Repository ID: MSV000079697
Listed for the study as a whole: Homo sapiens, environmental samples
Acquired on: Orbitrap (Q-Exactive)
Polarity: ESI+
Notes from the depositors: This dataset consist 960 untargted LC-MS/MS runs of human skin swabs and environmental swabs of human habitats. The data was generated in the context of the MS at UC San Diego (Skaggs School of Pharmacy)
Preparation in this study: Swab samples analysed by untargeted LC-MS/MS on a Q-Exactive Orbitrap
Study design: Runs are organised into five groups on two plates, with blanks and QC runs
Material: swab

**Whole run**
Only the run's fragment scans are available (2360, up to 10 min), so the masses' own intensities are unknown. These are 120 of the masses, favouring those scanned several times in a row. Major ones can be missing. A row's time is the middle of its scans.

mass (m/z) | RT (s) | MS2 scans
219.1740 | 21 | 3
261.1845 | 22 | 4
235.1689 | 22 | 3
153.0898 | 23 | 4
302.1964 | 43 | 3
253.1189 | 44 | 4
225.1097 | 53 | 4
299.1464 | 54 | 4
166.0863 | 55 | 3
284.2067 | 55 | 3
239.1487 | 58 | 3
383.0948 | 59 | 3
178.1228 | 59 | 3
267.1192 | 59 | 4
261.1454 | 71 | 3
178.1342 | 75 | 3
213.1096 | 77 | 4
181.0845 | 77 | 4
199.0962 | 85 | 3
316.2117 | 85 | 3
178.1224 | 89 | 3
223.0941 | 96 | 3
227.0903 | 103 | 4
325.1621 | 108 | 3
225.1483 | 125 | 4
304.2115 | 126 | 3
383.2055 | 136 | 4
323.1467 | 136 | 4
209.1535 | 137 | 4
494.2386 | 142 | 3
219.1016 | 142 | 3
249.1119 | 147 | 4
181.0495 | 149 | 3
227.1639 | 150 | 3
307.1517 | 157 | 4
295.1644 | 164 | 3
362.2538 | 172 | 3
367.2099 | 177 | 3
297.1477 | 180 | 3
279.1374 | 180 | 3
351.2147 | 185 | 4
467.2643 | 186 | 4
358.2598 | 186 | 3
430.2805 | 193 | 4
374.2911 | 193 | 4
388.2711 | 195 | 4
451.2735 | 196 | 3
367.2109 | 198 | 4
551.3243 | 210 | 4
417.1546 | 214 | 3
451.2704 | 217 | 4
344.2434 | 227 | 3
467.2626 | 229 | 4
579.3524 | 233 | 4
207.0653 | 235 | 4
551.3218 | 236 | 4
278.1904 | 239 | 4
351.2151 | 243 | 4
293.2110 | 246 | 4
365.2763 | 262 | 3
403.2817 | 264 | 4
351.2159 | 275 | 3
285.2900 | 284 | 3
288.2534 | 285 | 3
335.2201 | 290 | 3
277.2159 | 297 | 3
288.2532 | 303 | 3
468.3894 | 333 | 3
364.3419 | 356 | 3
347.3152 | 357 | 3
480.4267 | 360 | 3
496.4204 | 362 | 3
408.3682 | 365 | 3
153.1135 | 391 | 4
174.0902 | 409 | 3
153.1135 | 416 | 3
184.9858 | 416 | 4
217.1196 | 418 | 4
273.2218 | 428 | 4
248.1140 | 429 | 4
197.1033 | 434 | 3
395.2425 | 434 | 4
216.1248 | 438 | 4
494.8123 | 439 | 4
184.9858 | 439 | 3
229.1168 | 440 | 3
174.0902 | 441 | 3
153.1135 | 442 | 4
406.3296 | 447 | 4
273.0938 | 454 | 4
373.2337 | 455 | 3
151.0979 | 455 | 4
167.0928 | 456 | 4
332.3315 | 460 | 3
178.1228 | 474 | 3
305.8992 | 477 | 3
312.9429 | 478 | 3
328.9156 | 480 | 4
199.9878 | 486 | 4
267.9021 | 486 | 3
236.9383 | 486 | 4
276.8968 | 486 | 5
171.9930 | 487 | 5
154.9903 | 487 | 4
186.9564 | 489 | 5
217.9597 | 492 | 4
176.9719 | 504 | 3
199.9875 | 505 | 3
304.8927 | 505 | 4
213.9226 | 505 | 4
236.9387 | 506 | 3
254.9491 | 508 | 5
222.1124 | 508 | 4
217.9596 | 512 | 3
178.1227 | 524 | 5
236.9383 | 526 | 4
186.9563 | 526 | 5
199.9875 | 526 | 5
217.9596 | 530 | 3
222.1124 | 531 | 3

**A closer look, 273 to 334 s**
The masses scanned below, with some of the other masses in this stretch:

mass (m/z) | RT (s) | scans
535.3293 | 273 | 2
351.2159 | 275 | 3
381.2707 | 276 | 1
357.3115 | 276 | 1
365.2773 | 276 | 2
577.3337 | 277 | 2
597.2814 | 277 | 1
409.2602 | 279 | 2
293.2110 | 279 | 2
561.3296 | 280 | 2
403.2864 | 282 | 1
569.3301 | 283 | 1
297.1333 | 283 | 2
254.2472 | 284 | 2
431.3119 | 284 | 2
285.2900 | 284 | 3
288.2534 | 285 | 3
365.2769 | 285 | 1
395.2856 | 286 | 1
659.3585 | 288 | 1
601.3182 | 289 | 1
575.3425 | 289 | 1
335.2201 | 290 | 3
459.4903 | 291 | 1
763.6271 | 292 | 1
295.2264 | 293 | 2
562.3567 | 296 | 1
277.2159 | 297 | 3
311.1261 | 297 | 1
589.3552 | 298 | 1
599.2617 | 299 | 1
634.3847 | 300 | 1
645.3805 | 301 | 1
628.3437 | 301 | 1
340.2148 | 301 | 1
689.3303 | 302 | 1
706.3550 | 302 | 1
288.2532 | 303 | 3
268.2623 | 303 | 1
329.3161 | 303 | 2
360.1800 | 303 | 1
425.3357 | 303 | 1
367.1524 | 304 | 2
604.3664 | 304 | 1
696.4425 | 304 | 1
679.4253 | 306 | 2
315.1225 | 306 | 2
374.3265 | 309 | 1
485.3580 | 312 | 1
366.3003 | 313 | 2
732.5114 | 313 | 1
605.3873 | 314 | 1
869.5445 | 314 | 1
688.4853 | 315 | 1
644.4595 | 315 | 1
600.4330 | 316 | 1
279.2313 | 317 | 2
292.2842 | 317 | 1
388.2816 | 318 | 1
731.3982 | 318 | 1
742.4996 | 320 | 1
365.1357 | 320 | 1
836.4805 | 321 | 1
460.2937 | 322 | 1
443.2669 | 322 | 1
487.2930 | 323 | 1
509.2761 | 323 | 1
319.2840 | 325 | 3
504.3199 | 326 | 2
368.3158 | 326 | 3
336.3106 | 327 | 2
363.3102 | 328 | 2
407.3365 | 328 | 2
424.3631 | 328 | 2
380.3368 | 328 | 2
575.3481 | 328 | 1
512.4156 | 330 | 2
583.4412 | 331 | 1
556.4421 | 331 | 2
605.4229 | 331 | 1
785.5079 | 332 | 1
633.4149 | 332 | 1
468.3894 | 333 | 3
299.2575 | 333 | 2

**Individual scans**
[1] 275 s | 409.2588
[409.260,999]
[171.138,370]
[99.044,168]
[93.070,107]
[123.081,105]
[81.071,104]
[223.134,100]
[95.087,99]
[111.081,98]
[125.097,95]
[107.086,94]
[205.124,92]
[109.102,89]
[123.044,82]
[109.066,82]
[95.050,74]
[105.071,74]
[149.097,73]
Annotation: Best ion formula, uncertain: C23H37O6+.
Peak assignments:
  409.260 = C23H37O6+ precursor
  171.138 = C10H19O2+
  149.097 = C10H13O+
  125.097 = C8H13O+
  123.081 = C8H11O+
  123.044 = C7H7O2+
  111.081 = C7H11O+
  109.102 = C8H13+
  109.066 = C7H9O+
  107.086 = C8H11+
  105.071 = C8H9+
  99.044 = C5H7O2+
  95.087 = C7H11+
  95.050 = C6H7O+
  93.070 = C7H9+
  81.071 = C6H9+

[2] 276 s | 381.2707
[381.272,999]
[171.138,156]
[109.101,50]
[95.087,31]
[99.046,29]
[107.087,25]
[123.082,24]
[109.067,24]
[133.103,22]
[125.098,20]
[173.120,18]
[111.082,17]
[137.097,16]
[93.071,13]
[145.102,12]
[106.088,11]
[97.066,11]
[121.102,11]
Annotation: Best ion formula, uncertain: C19H38N2NaO4+. This ion alone may not settle the call.
Peak assignments:
  381.272 = C19H38N2NaO4+ precursor
  173.120 = C12H15N+•
  171.138 = C10H19O2+
  145.102 = C11H13+
  121.102 = C9H13+
  109.101 = C8H13+
  93.071 = C7H9+

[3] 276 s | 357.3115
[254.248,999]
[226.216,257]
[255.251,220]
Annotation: Best ion formula, uncertain: C20H41N2O3+.
Peak assignments:
  254.248 = C16H32NO+
  226.216 = C14H28NO+
Structure candidates for C20H40N2O3 [M+H]+, most likely first:
  carboxymethyl-dimethyl-[3-(tridecanoylamino)propyl]azanium, CCCCCCCCCCCCC(=O)NCCC[N+](C)(C)CC(=O)[O-] (0.50)
  none of these (0.50)

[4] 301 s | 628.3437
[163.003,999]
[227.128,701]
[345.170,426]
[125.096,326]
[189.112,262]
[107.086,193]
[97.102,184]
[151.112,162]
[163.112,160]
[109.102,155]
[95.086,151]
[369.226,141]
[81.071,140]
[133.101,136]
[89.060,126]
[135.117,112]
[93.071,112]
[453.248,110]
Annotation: By mass alone: 135.117 C10H15+, 133.101 C10H13+, 125.096 C8H13O+, 109.102 C8H13+, 107.086 C8H11+, 97.102 C7H13+, 95.086 C7H11+, 89.060 C4H9O2+, 81.071 C6H9+. Formula: undetermined. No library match.

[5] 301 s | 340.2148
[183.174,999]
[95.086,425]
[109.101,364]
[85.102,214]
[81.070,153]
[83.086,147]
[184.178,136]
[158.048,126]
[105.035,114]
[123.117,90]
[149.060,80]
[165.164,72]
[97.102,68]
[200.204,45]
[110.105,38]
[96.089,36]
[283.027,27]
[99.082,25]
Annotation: By mass alone: 165.164 C12H21+, 123.117 C9H15+, 109.101 C8H13+, 97.102 C7H13+, 95.086 C7H11+, 85.102 C6H13+, 83.086 C6H11+, 81.070 C6H9+. Tentative formulas, best first: C15H34NO5S+ 0.18. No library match.

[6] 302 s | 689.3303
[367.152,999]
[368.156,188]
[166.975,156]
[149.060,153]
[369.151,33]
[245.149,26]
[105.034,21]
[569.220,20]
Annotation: Best ion formula, uncertain: C40H49O10+. This ion alone may not settle the call.

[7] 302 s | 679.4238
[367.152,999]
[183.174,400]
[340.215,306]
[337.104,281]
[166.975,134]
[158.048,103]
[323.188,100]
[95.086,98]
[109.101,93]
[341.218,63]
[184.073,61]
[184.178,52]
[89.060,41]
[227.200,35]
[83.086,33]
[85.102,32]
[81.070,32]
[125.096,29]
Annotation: Best ion formula, uncertain: C32H64NaO13+. This ion alone may not settle the call.
Peak assignments:
  183.174 = C12H23O+
  109.101 = C8H13+
  95.086 = C7H11+
  89.060 = C4H9O2+

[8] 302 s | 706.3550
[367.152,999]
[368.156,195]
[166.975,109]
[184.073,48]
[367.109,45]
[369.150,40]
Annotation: Best ion formula, uncertain: C40H52NO10+. This ion alone may not settle the call.

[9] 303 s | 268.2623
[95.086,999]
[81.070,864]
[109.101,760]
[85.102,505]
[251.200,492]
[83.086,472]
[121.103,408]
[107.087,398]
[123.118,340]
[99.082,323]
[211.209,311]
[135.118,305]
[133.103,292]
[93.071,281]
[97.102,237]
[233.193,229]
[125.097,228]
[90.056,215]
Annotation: By mass alone: 109.101 C8H13+, 95.086 C7H11+, 85.102 C6H13+, 83.086 C6H11+, 81.070 C6H9+. Tentative formulas, best first: C17H34NO+ 0.21. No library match.

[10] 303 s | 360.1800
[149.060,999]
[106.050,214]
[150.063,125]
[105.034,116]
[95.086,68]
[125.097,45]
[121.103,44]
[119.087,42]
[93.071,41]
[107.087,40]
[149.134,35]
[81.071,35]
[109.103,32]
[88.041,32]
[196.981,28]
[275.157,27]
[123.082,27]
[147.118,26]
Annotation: Best ion formula, uncertain: C20H26NO5+. This scan alone may not settle the call.
Peak assignments:
  149.060 = C9H9O2+
  125.097 = C8H13O+
  105.034 = C7H5O+
  95.086 = C7H11+

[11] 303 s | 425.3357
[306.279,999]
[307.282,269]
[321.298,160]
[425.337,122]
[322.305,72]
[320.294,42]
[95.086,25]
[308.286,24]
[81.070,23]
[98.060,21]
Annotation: Likely CCCCCC=CCC=CCCCCCCCC(=O)NCCN(CCO)CC(=O)O or a close isomer (C24H44N2O4, [M+H]+). Likely class: Carboxylic acids and derivatives.
Peak assignments:
  425.337 = C24H45N2O4+ precursor
  320.294 = C21H38NO+
  306.279 = C20H36NO+

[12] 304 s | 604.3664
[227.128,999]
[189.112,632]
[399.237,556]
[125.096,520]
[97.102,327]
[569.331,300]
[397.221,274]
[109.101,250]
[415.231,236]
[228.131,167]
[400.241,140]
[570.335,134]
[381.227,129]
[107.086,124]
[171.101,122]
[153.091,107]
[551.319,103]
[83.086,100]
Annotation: Best ion formula, uncertain: C30H54NO11+.
Peak assignments:
  569.331 = C30H49O10+ (H2O + NH3 lost)
  399.237 = C21H35O7+
  397.221 = C21H33O7+
  381.227 = C21H33O6+
  227.128 = C12H19O4+
  189.112 = C9H17O4+
  171.101 = C9H15O3+
  153.091 = C9H13O2+
  125.096 = C8H13O+
  109.101 = C8H13+
  107.086 = C8H11+
  97.102 = C7H13+
  83.086 = C6H11+

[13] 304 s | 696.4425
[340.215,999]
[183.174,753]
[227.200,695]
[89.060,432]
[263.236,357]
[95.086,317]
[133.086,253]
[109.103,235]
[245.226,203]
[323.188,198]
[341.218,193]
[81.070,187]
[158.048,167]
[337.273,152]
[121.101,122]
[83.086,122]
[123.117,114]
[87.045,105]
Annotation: By mass alone: 133.086 C6H13O3+, 123.117 C9H15+, 121.101 C9H13+, 95.086 C7H11+, 89.060 C4H9O2+, 87.045 C4H7O2+, 83.086 C6H11+, 81.070 C6H9+. Tentative formulas, best first: C36H62N3O10+ 0.25. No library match.

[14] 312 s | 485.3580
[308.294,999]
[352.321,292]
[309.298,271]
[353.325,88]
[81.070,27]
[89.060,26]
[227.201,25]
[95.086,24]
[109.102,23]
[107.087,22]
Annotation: Best ion formula, uncertain: C26H49N2O6+.
Peak assignments:
  352.321 = C22H42NO2+
  308.294 = C20H38NO+
Structure candidates for C26H48N2O6 [M+H]+, most likely first:
  CCCCCCCCC=CCCCCCCCC(=O)N(CCO)CCN(CC(=O)O)CC(=O)O (0.19)
  CCCCCCCCC=CCCCCCCCC(=O)NCCN(CCOCC(=O)O)CC(=O)O (0.05)
  none of these (0.76)

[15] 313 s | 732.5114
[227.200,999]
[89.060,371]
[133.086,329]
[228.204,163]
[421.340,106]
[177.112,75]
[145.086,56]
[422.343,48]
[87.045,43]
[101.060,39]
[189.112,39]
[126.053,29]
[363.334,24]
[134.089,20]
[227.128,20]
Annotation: C35H74NO14+; most likely C35H70O14 as [M+NH4]+. No structure assigned.
Peak assignments:
  227.200 = C14H27O2+
  177.112 = C8H17O4+
  145.086 = C7H13O3+
  133.086 = C6H13O3+
  89.060 = C4H9O2+
  87.045 = C4H7O2+
Structure candidates for C35H70O14 [M+NH4]+, most likely first:
  CCCCCCCCCCCC(=O)OCCOCCOCCOCCOCCOCCOCCOCCOCCOCCOCC(O)CO (in silico) (0.06)
  CCCCCCCCCCCC(=O)OCCOCCOCCOCCOCCOCCOCC(O)COCCOCCOCCOCCO (in silico) (0.05)
  CCCCCCCCCCCC(=O)OCCOCC(O)COCCOCCOCCOCCOCCOCCOCCOCCOCCO (in silico) (0.04)
  none of these (0.85)

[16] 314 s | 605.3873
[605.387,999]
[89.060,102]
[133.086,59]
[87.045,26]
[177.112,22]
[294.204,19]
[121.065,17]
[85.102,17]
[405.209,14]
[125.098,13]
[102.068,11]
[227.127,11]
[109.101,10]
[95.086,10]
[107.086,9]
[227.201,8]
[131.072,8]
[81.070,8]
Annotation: C29H58NaO11+; most likely C29H58O11 as [M+Na]+. No structure assigned. This ion alone may not settle the call.
Peak assignments:
  605.387 = C29H58NaO11+ precursor
  405.209 = C17H34NaO9+
  227.201 = C14H27O2+
  227.127 = C12H19O4+
  177.112 = C8H17O4+
  133.086 = C6H13O3+
  121.065 = C8H9O+
  109.101 = C8H13+
  107.086 = C8H11+
  95.086 = C7H11+
  89.060 = C4H9O2+
  87.045 = C4H7O2+
  85.102 = C6H13+
  81.070 = C6H9+

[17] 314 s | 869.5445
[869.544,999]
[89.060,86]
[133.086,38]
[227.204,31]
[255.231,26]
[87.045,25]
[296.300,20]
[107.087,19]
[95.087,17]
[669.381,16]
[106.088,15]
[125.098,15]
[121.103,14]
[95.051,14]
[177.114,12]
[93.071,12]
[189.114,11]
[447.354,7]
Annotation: By mass alone: 89.060 C4H9O2+, 87.045 C4H7O2+. Formula: undetermined. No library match.

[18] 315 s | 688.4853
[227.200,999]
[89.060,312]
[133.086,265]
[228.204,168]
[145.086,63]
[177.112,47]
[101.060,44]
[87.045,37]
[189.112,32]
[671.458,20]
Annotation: C33H70NO13+; most likely C33H66O13 as [M+NH4]+. No structure assigned.
Peak assignments:
  227.200 = C14H27O2+
  177.112 = C8H17O4+
  145.086 = C7H13O3+
  133.086 = C6H13O3+
  101.060 = C5H9O2+
  89.060 = C4H9O2+
Structure candidates for C33H66O13 [M+NH4]+, most likely first:
  CCCCCCCCCCCC(=O)OCCOCCOCCOCCOCCOCC(O)COCCOCCOCCOCCO (in silico) (0.09)
  CCCCCCCCCCCC(=O)OCCOCCOCCOCCOCCOCCOCCOCCOCCOCC(O)CO (in silico) (0.05)
  none of these (0.86)

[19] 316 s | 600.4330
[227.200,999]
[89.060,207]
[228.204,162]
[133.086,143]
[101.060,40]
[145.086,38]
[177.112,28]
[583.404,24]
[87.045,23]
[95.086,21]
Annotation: Elutes with scan 16, and together they fit one molecule, C29H58O11, as [M+Na]+ there and [M+NH4]+ here. The ion is then C29H62NO11+.
Peak assignments:
  227.200 = C14H27O2+
  133.086 = C6H13O3+
  101.060 = C5H9O2+
  89.060 = C4H9O2+
Structure candidates for C29H58O11 [M+NH4]+, most likely first:
  CCCCCCCCCCCC(=O)OCCOCCOCCOCCOCC(O)COCCOCCOCCO (in silico) (0.05)
  CCCCCCCCCCCC(=O)OCCOCC(O)COCCOCCOCCOCCOCCOCCO (in silico) (0.04)
  CCCCCCCCCCCC(=O)OCCOCCOCCOCCOCCOCCOCCOCC(O)CO (in silico) (0.03)
  CCCCCCCCCCCC(=O)OCCOCCOCCOCC(O)COCCOCCOCCOCCO (in silico) (0.03)
  none of these (0.85)

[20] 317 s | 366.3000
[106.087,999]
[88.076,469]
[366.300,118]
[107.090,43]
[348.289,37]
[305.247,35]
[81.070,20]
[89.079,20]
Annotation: A weak lead: FA 18:3 amide of diethanolamine, C22H39NO3, [M+H]+.
Peak assignments:
  366.300 = C22H40NO3+ precursor
  106.087 = C4H12NO2+
  88.076 = C4H10NO+

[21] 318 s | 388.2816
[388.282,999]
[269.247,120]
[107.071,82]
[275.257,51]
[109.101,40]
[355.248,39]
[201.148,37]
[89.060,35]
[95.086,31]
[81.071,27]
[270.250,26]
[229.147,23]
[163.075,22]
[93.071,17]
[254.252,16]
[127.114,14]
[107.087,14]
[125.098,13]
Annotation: Comes out with scan 20, and the two masses fit one molecule, C22H39NO3, as [M+H]+ there and [M+Na]+ here. A weak lead: FA 18:3 amide of diethanolamine, C22H39NO3, [M+Na]+. This ion alone may not settle the call.
Peak assignments:
  388.282 = C22H39NNaO3+ precursor
  275.257 = C16H35O3+
  269.247 = C17H33O2+
  201.148 = C11H21O3+
  163.075 = C10H11O2+
  109.101 = C8H13+
  107.071 = C4H11O3+
  95.086 = C7H11+
  81.071 = C6H9+

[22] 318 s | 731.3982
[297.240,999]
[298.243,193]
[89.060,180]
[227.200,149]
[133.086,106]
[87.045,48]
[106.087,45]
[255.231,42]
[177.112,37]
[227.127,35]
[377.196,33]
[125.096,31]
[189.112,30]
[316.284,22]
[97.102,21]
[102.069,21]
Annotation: Best ion formula, uncertain: C38H60NaO12+.
Peak assignments:
  297.240 = C16H34NaO3+
  255.231 = C16H31O2+
  227.200 = C14H27O2+
  133.086 = C6H13O3+
  89.060 = C4H9O2+
  87.045 = C4H7O2+

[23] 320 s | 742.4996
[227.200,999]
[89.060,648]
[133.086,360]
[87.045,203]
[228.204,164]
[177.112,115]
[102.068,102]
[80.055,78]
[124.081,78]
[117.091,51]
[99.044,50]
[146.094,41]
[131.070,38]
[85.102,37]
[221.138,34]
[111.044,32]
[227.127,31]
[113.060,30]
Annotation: By mass alone: 133.086 C6H13O3+, 117.091 C6H13O2+, 89.060 C4H9O2+, 87.045 C4H7O2+. Formula: undetermined. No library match.

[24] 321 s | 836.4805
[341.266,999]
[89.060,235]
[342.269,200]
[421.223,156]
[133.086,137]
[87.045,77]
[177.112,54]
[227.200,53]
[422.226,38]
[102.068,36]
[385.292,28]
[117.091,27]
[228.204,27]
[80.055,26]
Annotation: By mass alone: 133.086 C6H13O3+, 89.060 C4H9O2+, 87.045 C4H7O2+. Formula: undetermined. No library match.

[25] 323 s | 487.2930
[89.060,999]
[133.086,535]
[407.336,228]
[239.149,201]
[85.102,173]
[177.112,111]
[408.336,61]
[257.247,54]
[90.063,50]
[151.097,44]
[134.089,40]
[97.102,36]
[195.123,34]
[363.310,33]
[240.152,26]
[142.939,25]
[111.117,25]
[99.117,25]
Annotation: [M+H]+ of C22H46O9S; a weak lead is C12-alkyl-5-ethoxy-sulfate, CCCCCCCCCCCCOCCOCCOCCOCCOCCOS(=O)(=O)O or something close to it. Likely class: Organic sulfuric acids and derivatives.
Peak assignments:
  407.336 = C22H47O6+ (SO3 lost)
  257.247 = C16H33O2+
  239.149 = C10H23O6+
  177.112 = C8H17O4+
  151.097 = C6H15O4+
  133.086 = C6H13O3+
  89.060 = C4H9O2+
  85.102 = C6H13+

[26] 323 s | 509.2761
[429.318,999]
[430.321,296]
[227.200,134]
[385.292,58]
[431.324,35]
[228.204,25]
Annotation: Comes out with scan 25, and together they fit one molecule, C22H46O9S, as [M+H]+ there and [M+Na]+ here. [M+Na]+ of C22H46O9S; a weak lead is C12-alkyl-5-ethoxy-sulfate, CCCCCCCCCCCCOCCOCCOCCOCCOCCOS(=O)(=O)O or something close to it. Likely class: Organic sulfuric acids and derivatives.
Peak assignments:
  429.318 = C22H46NaO6+ (SO3 lost)
  385.292 = C20H42NaO5+
  227.200 = C14H27O2+

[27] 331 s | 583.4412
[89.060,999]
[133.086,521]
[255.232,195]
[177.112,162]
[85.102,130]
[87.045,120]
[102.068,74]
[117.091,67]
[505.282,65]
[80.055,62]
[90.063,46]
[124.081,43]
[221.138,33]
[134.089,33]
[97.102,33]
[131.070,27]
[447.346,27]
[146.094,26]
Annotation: Likely Polidocanol, CCCCCCCCCCCCOCCOCCOCCOCCOCCOCCOCCOCCOCCO or a close isomer (C30H62O10, [M+H]+). Likely class: Organooxygen compounds.
Peak assignments:
  255.232 = C16H31O2+
  177.112 = C8H17O4+
  133.086 = C6H13O3+
  117.091 = C6H13O2+
  89.060 = C4H9O2+
  87.045 = C4H7O2+
  85.102 = C6H13+

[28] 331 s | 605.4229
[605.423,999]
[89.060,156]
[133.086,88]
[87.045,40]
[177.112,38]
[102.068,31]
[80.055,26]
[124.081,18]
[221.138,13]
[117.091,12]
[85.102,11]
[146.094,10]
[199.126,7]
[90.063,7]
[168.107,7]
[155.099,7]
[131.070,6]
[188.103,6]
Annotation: Appears at about the same time as scan 27, and the two masses fit one molecule, C30H62O10, as [M+H]+ there and [M+Na]+ here. So this ion is probably C30H62NaO10+.
Peak assignments:
  605.423 = C30H62NaO10+ precursor
  221.138 = C10H21O5+
  177.112 = C8H17O4+
  133.086 = C6H13O3+
  131.070 = C6H11O3+
  117.091 = C6H13O2+
  89.060 = C4H9O2+
  87.045 = C4H7O2+
  85.102 = C6H13+

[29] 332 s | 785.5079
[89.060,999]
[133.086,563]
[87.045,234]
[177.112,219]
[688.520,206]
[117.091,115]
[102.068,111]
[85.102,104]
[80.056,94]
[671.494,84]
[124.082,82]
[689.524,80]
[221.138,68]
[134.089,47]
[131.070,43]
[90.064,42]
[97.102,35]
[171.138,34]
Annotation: By mass alone: 133.086 C6H13O3+, 117.091 C6H13O2+, 89.060 C4H9O2+, 87.045 C4H7O2+, 85.102 C6H13+. Formula: undetermined. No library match.

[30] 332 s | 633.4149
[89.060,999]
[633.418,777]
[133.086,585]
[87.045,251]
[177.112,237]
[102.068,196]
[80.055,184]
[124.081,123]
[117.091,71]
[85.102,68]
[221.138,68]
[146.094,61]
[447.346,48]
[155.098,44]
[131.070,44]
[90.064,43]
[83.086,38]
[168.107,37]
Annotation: Best ion formula, uncertain: C31H62NaO11+. This ion alone may not settle the call.
Peak assignments:
  633.418 = C31H62NaO11+ precursor
  447.346 = C28H47O4+
  221.138 = C10H21O5+
  177.112 = C8H17O4+
  133.086 = C6H13O3+
  131.070 = C6H11O3+
  117.091 = C6H13O2+
  89.060 = C4H9O2+
  87.045 = C4H7O2+
  85.102 = C6H13+

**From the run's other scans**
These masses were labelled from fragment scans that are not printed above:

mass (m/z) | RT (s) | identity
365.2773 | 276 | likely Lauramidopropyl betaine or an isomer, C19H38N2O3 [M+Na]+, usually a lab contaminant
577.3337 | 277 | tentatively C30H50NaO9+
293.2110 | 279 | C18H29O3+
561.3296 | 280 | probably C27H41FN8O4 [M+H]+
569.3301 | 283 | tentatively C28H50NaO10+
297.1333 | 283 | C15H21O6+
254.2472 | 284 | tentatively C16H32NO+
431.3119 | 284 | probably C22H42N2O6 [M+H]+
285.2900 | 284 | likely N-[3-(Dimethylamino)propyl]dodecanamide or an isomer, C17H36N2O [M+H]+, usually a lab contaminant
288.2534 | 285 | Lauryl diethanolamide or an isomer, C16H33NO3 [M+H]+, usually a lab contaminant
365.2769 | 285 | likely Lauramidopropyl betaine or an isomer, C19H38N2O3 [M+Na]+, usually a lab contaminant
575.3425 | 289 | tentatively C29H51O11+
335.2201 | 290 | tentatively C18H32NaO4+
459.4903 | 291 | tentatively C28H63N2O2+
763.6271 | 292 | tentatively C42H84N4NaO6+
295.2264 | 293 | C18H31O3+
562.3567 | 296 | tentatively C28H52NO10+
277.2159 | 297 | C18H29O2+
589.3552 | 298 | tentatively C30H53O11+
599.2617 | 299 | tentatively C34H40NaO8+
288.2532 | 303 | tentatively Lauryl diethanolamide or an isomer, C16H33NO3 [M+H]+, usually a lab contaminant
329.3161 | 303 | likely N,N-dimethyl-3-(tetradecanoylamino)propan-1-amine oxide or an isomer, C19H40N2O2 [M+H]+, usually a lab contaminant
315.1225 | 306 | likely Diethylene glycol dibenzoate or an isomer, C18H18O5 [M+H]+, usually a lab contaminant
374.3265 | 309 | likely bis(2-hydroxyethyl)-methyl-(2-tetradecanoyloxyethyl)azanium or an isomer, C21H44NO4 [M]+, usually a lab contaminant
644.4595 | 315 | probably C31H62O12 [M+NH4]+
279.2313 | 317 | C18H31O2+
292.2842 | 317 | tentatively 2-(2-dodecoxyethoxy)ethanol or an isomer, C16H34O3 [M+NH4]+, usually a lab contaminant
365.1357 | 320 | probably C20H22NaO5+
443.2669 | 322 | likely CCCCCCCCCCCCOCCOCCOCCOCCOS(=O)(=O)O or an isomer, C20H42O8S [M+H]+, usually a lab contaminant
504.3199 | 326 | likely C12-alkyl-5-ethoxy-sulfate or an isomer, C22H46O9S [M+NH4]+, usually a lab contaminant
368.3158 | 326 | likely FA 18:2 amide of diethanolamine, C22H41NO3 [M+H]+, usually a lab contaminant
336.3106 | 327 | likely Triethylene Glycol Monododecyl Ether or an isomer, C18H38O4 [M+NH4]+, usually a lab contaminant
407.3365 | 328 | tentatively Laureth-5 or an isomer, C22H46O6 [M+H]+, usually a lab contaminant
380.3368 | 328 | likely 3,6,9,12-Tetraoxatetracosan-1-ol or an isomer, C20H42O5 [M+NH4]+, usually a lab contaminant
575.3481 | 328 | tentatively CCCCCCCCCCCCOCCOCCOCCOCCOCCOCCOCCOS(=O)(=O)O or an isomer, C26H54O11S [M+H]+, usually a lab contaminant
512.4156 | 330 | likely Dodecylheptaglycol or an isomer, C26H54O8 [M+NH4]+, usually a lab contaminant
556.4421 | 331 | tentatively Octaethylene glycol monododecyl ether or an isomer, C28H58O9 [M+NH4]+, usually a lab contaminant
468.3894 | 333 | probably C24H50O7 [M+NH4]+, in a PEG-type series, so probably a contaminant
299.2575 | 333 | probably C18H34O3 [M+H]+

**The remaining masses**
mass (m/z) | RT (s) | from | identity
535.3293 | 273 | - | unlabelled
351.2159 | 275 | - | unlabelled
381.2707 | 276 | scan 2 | tentatively C19H38N2NaO4+
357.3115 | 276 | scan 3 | tentatively C20H41N2O3+
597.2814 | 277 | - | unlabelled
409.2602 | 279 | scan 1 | tentatively C23H37O6+
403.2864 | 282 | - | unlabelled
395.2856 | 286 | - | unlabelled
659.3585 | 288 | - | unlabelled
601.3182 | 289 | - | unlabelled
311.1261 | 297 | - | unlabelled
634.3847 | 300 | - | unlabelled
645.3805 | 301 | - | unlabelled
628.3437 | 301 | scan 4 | unlabelled
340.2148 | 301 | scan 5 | unlabelled
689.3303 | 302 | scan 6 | tentatively C40H49O10+
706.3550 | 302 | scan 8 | tentatively C40H52NO10+
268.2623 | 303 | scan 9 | unlabelled
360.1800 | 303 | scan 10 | tentatively C20H26NO5+
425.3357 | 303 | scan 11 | likely CCCCCC=CCC=CCCCCCCCC(=O)NCCN(CCO)CC(=O)O or an isomer, C24H44N2O4 [M+H]+
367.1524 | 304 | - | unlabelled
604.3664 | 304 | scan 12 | tentatively C30H54NO11+
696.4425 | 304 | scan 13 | unlabelled
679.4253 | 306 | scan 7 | tentatively C32H64NaO13+
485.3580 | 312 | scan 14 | tentatively C26H49N2O6+
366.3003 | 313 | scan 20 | tentatively FA 18:3 amide of diethanolamine, C22H39NO3 [M+H]+
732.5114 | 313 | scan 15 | probably C35H70O14 [M+NH4]+
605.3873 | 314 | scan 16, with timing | probably [M+Na]+ of the molecule that gives 600.4330 (C29H58O11)
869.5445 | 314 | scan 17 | unlabelled
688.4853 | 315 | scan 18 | probably C33H66O13 [M+NH4]+
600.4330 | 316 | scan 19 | probably C29H58O11 [M+NH4]+
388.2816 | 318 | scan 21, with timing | probably [M+Na]+ of the molecule that gives 366.3003 (tentatively FA 18:3 amide of diethanolamine)
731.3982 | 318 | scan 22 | tentatively C38H60NaO12+
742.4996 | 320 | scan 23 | unlabelled
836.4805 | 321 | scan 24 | unlabelled
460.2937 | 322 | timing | probably [M+NH4]+ of the molecule that gives 443.2669 (likely CCCCCCCCCCCCOCCOCCOCCOCCOS(=O)(=O)O or an isomer), usually a lab contaminant
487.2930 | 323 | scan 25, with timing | probably [M+H]+ of the molecule that gives 504.3199 (likely C12-alkyl-5-ethoxy-sulfate or an isomer), usually a lab contaminant
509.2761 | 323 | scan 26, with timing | probably [M+Na]+ of the molecule that gives 504.3199 (likely C12-alkyl-5-ethoxy-sulfate or an isomer), usually a lab contaminant
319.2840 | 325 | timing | probably [M+H]+ of the molecule that gives 336.3106 (likely Triethylene Glycol Monododecyl Ether or an isomer), usually a lab contaminant
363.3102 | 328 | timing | probably [M+H]+ of the molecule that gives 380.3368 (likely 3,6,9,12-Tetraoxatetracosan-1-ol or an isomer), usually a lab contaminant
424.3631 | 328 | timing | probably [M+NH4]+ of the molecule that gives 407.3365 (tentatively Laureth-5 or an isomer), usually a lab contaminant
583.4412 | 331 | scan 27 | likely Polidocanol or an isomer, C30H62O10 [M+H]+, usually a lab contaminant
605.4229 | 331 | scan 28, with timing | probably [M+Na]+ of the molecule that gives 583.4412 (likely Polidocanol or an isomer), usually a lab contaminant
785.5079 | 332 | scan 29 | unlabelled
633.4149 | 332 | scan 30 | tentatively C31H62NaO11+

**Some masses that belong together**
- At 313 s, 2 masses probably come from one molecule, tentatively FA 18:3 amide of diethanolamine (C22H39NO3): 366.3003 [M+H]+ and 388.2816 [M+Na]+.
- At 316 s, 2 masses probably come from one molecule, C29H58O11: 600.4330 [M+NH4]+ and 605.3873 [M+Na]+.
- At 322 s, 2 masses probably come from one molecule, likely CCCCCCCCCCCCOCCOCCOCCOCCOS(=O)(=O)O or an isomer (C20H42O8S), usually a lab contaminant: 443.2669 [M+H]+ and 460.2937 [M+NH4]+.
- At 326 s, 3 masses probably come from one molecule, likely C12-alkyl-5-ethoxy-sulfate or an isomer (C22H46O9S), usually a lab contaminant: 504.3199 [M+NH4]+, 487.2930 [M+H]+ and 509.2761 [M+Na]+.
- At 327 s, 2 masses probably come from one molecule, likely Triethylene Glycol Monododecyl Ether or an isomer (C18H38O4), usually a lab contaminant: 336.3106 [M+NH4]+ and 319.2840 [M+H]+.
- At 328 s, 2 masses probably come from one molecule, tentatively Laureth-5 or an isomer (C22H46O6), usually a lab contaminant: 407.3365 [M+H]+ and 424.3631 [M+NH4]+.
- At 328 s, 2 masses probably come from one molecule, likely 3,6,9,12-Tetraoxatetracosan-1-ol or an isomer (C20H42O5), usually a lab contaminant: 380.3368 [M+NH4]+ and 363.3102 [M+H]+.
- At 331 s, 2 masses probably come from one molecule, likely Polidocanol or an isomer (C30H62O10), usually a lab contaminant: 583.4412 [M+H]+ and 605.4229 [M+Na]+.